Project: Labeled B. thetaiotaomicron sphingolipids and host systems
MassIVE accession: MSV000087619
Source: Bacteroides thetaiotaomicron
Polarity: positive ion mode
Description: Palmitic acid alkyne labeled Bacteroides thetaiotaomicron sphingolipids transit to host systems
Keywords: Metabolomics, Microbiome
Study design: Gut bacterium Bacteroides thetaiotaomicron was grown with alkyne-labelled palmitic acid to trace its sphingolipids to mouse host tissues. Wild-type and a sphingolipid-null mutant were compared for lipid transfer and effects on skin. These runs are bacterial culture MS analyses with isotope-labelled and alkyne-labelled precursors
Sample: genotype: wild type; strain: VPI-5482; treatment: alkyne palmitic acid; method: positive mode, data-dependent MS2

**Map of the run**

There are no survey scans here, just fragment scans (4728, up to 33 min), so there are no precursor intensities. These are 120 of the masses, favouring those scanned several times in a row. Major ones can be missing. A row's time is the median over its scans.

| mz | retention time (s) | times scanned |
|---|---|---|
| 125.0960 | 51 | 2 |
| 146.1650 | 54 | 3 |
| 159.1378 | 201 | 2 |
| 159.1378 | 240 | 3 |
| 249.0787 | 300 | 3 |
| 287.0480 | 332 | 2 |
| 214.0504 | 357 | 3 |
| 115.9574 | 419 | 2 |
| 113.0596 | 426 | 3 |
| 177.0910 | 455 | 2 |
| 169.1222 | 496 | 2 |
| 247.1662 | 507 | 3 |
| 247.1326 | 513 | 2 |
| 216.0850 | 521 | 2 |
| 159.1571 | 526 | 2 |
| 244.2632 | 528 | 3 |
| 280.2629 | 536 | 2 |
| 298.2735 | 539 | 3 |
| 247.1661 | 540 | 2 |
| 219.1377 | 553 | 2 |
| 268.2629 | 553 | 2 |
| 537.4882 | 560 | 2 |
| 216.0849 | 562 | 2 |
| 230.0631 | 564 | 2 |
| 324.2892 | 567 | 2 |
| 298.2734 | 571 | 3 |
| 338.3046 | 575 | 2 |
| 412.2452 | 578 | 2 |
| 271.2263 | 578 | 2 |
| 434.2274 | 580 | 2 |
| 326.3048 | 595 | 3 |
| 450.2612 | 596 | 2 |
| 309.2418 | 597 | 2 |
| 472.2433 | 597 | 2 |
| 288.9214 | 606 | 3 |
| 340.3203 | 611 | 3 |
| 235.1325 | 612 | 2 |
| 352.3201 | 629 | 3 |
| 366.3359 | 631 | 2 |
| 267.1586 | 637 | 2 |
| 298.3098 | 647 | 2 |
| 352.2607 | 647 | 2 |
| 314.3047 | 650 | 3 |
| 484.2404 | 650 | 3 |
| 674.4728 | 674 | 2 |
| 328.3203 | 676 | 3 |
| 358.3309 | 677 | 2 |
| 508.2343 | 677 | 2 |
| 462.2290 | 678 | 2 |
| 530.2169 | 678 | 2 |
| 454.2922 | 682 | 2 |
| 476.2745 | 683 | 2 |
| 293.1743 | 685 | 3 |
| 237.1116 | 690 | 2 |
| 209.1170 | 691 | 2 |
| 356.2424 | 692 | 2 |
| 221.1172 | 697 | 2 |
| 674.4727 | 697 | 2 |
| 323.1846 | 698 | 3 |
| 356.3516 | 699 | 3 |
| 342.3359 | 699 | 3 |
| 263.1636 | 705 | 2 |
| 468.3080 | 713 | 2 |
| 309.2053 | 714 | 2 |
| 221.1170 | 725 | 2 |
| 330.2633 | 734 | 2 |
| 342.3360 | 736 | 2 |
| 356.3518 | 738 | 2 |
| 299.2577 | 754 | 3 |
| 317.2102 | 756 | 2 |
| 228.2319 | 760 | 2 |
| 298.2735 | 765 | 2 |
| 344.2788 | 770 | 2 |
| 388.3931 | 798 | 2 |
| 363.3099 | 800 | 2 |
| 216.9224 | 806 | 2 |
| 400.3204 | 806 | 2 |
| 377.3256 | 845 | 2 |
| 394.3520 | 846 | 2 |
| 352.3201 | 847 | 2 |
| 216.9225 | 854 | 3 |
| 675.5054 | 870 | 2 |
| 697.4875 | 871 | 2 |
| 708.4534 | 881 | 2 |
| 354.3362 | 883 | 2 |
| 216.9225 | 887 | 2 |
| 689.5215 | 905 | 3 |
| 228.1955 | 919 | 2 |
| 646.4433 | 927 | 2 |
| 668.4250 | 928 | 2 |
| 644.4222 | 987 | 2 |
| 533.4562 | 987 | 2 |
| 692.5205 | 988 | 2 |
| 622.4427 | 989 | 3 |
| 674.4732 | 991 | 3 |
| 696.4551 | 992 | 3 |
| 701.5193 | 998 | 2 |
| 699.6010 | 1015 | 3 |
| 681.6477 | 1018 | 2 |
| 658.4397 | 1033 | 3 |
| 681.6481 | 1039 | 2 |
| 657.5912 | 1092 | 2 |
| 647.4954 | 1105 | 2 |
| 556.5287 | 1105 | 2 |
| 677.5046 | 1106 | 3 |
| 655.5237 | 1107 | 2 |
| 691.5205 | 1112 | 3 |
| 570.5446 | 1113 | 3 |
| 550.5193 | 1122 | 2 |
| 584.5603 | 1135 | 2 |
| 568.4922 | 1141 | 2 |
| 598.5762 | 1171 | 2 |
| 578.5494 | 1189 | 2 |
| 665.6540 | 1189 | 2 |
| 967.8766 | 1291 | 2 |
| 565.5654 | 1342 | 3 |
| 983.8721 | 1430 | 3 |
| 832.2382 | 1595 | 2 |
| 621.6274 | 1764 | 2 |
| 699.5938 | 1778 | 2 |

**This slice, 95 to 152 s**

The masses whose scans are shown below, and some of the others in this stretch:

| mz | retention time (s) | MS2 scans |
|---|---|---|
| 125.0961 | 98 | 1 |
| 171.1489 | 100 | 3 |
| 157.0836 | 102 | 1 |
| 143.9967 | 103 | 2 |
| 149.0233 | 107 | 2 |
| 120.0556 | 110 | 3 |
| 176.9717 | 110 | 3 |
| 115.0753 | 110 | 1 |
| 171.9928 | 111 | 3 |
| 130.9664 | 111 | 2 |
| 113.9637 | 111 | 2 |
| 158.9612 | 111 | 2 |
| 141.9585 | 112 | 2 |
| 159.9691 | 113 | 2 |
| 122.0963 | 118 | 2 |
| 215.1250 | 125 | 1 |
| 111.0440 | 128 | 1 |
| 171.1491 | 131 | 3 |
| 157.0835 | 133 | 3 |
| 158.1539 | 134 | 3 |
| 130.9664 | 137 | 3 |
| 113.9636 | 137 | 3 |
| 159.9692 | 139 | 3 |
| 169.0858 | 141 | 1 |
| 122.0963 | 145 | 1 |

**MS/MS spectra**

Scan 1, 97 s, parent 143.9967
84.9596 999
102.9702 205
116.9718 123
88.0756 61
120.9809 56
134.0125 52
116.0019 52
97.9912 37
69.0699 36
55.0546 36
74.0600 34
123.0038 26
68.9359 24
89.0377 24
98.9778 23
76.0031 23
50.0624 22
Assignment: Likely inorganic or metal-containing ion.

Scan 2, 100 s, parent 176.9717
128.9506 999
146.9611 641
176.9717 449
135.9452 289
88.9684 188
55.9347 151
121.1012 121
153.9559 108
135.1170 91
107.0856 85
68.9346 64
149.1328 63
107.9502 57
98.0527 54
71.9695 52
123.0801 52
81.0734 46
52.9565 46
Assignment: Likely inorganic or metal-containing ion.

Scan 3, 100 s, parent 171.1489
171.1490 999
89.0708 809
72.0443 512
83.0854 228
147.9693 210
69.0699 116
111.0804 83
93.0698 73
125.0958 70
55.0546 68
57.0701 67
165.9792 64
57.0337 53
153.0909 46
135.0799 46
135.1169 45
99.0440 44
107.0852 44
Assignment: Tentatively 3-Cyclohexyl-1,1-dimethylurea, CN(C)C(=O)NC1CCCCC1 or a related isomer (C9H18N2O, [M+H]+).
Peak formulas, by exact mass: 171.1490 precursor; 125.0958 C8H13O+ (CH6N2 lost); 111.0804 C7H11O+ (C2H8N2 lost); 107.0852 C8H11+; 93.0698 C7H9+; 89.0708 C3H9N2O+ (C6H10 lost); 83.0854 C6H11+ (C3H8N2O lost); 72.0443 C3H6NO+ (C6H13N lost); 69.0699 C5H9+ (C4H10N2O lost); 57.0701 C4H9+ (C5H10N2O lost); 57.0337 C3H5O+ (C6H14N2 lost); 55.0546 C4H7+ (C5H12N2O lost)
Candidates for C9H18N2O [M+H]+, with the chance of each: 3-Cyclohexyl-1,1-dimethylurea, CN(C)C(=O)NC1CCCCC1 34%; other 66%

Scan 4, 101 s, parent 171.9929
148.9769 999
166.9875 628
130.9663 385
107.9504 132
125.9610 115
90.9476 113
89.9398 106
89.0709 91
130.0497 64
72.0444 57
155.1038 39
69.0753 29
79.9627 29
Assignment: Likely inorganic or metal-containing ion.

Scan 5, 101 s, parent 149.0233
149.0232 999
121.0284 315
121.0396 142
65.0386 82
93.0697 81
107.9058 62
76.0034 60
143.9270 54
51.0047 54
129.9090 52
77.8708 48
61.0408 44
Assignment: Ion formula C8H5O3+; adduct and structure open.

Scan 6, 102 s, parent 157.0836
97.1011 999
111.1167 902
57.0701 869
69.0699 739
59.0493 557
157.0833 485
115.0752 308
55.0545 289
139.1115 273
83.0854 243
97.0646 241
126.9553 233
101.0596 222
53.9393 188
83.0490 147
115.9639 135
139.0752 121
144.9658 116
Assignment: Tentative composition C6H14NaO3+. The call may need more than this one scan.
Peak formulas, by exact mass: 157.0833 precursor; 115.0752 C6H11O2+; 101.0596 C5H9O2+; 97.0646 C6H9O+; 83.0854 C6H11+; 83.0490 C5H7O+; 69.0699 C5H9+; 59.0493 C3H7O+ (C3H7NaO2 lost); 57.0701 C4H9+ (C2H5NaO3 lost); 55.0545 C4H7+

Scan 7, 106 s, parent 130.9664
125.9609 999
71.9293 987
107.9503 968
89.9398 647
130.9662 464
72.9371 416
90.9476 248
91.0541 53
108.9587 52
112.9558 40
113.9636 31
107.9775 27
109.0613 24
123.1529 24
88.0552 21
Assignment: Likely inorganic or metal-containing ion.

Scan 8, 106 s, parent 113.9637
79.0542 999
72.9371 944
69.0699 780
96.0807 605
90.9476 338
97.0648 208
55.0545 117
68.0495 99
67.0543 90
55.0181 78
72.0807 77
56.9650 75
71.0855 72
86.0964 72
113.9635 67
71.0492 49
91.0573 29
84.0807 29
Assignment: Probably not a sample metabolite as such: iron adduct ion, FeC2H4NO+.

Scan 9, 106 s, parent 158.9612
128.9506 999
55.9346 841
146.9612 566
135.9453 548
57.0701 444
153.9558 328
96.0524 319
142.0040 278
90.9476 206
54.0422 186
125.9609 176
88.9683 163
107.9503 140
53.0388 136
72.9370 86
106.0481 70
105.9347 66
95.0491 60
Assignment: Likely inorganic or metal-containing ion.

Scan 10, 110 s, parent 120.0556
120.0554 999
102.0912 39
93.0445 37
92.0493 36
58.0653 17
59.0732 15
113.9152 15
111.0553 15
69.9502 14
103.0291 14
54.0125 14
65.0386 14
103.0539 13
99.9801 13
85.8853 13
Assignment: C6H6N3+; most likely C6H5N3 as [M+H]+. No structure assigned.

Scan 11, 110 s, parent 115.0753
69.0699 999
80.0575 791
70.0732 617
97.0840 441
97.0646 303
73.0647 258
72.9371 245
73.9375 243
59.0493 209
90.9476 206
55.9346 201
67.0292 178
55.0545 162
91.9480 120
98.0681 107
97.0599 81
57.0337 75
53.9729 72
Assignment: C6H11O2+; most likely C6H10O2 as [M+H]+. No structure assigned.

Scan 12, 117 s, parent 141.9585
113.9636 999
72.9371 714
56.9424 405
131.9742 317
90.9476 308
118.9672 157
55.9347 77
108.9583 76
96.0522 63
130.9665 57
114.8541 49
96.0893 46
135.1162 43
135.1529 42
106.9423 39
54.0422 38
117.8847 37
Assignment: Likely inorganic or metal-containing ion.

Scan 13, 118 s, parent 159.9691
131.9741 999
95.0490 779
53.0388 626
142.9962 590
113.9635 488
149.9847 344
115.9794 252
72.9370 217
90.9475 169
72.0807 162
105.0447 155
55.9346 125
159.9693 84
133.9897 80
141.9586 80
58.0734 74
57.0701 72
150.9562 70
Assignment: Losses from the precursor: CO to 131.9741, CO2 to 115.9794, CH2O2 to 113.9635.

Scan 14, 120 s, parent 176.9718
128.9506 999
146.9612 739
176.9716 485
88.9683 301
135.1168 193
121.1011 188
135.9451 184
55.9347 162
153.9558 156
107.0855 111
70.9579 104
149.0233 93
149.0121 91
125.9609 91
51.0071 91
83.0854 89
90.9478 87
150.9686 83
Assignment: Likely inorganic or metal-containing ion.

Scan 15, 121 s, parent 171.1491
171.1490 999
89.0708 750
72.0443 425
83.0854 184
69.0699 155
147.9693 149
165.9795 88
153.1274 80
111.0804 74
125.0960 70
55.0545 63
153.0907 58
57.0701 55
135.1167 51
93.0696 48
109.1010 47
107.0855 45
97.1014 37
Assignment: Tentatively 3-Cyclohexyl-1,1-dimethylurea, CN(C)C(=O)NC1CCCCC1 or a related isomer (C9H18N2O, [M+H]+).
Peak formulas, by exact mass: 171.1490 precursor; 125.0960 C8H13O+ (CH6N2 lost); 111.0804 C7H11O+ (C2H8N2 lost); 109.1010 C8H13+ (CH6N2O lost); 107.0855 C8H11+; 97.1014 C7H13+ (C2H6N2O lost); 93.0696 C7H9+; 89.0708 C3H9N2O+ (C6H10 lost); 83.0854 C6H11+ (C3H8N2O lost); 72.0443 C3H6NO+ (C6H13N lost); 69.0699 C5H9+ (C4H10N2O lost); 57.0701 C4H9+ (C5H10N2O lost); 55.0545 C4H7+ (C5H12N2O lost)
Candidates for C9H18N2O [M+H]+, with the chance of each: 3-Cyclohexyl-1,1-dimethylurea, CN(C)C(=O)NC1CCCCC1 30%; other 70%

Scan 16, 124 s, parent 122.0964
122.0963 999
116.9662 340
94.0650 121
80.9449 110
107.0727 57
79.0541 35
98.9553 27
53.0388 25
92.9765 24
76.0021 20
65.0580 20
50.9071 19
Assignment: C8H12N+; most likely C8H11N as [M+H]+. No structure assigned.

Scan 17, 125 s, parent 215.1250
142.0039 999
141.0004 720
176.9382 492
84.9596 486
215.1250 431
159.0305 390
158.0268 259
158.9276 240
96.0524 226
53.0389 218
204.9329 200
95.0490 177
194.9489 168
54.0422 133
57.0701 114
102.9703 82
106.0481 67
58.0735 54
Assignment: Low-mass fragments fit 57.0701 C4H9+.

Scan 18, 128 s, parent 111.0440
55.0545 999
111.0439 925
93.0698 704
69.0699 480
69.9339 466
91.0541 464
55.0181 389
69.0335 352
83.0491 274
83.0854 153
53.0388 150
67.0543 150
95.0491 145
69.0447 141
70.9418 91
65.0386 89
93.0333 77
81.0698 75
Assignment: C6H7O2+; most likely C6H6O2 as [M+H]+. No structure assigned.

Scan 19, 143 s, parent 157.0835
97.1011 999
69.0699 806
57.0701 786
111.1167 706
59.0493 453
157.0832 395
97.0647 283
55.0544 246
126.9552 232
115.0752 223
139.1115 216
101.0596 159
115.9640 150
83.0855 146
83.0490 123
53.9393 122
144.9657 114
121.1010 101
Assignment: Tentative composition C6H14NaO3+. The call may need more than this one scan.
Peak formulas, by exact mass: 157.0832 precursor; 115.0752 C6H11O2+; 101.0596 C5H9O2+; 97.0647 C6H9O+; 83.0855 C6H11+; 83.0490 C5H7O+; 69.0699 C5H9+; 59.0493 C3H7O+ (C3H7NaO2 lost); 57.0701 C4H9+ (C2H5NaO3 lost); 55.0544 C4H7+

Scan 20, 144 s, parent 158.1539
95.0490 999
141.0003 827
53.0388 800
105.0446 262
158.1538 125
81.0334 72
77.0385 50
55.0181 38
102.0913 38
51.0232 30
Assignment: Tentative composition C9H20NO+. Some main peaks are unassigned, so the spectrum may be mixed.

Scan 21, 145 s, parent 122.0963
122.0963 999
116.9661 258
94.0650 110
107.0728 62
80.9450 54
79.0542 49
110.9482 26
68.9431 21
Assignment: C8H12N+; most likely C8H11N as [M+H]+. No structure assigned.

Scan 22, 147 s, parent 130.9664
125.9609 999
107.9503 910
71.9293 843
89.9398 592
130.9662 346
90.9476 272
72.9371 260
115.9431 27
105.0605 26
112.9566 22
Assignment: Likely inorganic or metal-containing ion.

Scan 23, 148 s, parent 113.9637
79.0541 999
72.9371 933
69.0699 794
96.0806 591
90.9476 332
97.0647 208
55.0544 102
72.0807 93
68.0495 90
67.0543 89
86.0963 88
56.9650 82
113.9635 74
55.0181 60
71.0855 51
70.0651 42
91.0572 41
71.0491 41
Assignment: Probably not a sample metabolite as such: iron adduct ion, FeC2H4NO+.

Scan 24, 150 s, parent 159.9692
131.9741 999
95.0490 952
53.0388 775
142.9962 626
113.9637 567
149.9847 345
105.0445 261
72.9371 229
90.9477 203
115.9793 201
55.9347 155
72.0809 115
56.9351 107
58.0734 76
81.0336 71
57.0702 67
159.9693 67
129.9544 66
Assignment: Losses from the precursor: CO to 131.9741, CO2 to 115.9793, CH2O2 to 113.9637.

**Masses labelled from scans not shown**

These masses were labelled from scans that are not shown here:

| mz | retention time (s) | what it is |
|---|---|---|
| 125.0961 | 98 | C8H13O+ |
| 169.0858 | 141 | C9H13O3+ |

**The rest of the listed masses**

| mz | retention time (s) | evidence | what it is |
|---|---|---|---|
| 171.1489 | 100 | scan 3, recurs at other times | tentatively 3-Cyclohexyl-1,1-dimethylurea or an isomer, C9H18N2O [M+H]+ (perhaps background, or a peak's tail) |
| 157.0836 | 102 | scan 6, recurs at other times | tentatively C6H14NaO3+ (perhaps background, or a peak's tail) |
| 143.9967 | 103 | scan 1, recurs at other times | probably an inorganic or metal-containing ion (perhaps background, or a peak's tail) |
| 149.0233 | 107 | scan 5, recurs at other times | probably C8H5O3+ (perhaps background, or a peak's tail) |
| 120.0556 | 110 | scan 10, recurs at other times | probably C6H5N3 [M+H]+ (perhaps background, or a peak's tail) |
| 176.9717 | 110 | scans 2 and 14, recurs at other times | probably an inorganic or metal-containing ion (perhaps background, or a peak's tail) |
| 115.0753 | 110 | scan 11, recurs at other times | probably C6H10O2 [M+H]+ (perhaps background, or a peak's tail) |
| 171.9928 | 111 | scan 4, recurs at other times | probably an inorganic or metal-containing ion (perhaps background, or a peak's tail) |
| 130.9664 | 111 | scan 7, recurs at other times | probably an inorganic or metal-containing ion (perhaps background, or a peak's tail) |
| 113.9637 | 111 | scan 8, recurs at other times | probably an iron adduct ion (perhaps background, or a peak's tail) |
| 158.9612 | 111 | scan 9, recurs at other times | probably an inorganic or metal-containing ion (perhaps background, or a peak's tail) |
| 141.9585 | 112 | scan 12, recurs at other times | probably an inorganic or metal-containing ion (perhaps background, or a peak's tail) |
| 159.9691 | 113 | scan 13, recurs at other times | no label (perhaps background, or a peak's tail) |
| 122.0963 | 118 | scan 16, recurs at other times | probably C8H11N [M+H]+ (perhaps background, or a peak's tail) |
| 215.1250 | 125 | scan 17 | no label |
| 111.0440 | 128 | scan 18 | probably C6H6O2 [M+H]+ |
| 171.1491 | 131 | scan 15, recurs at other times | tentatively 3-Cyclohexyl-1,1-dimethylurea or an isomer, C9H18N2O [M+H]+ (perhaps background, or a peak's tail) |
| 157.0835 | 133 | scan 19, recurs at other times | tentatively C6H14NaO3+ (perhaps background, or a peak's tail) |
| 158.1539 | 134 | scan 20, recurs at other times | tentatively C9H20NO+ (the spectrum may be mixed) (perhaps background, or a peak's tail) |
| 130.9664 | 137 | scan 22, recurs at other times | probably an inorganic or metal-containing ion (perhaps background, or a peak's tail) |
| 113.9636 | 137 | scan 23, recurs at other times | probably an iron adduct ion (perhaps background, or a peak's tail) |
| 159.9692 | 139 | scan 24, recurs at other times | no label (perhaps background, or a peak's tail) |
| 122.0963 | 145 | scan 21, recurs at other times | probably C8H11N [M+H]+ (perhaps background, or a peak's tail) |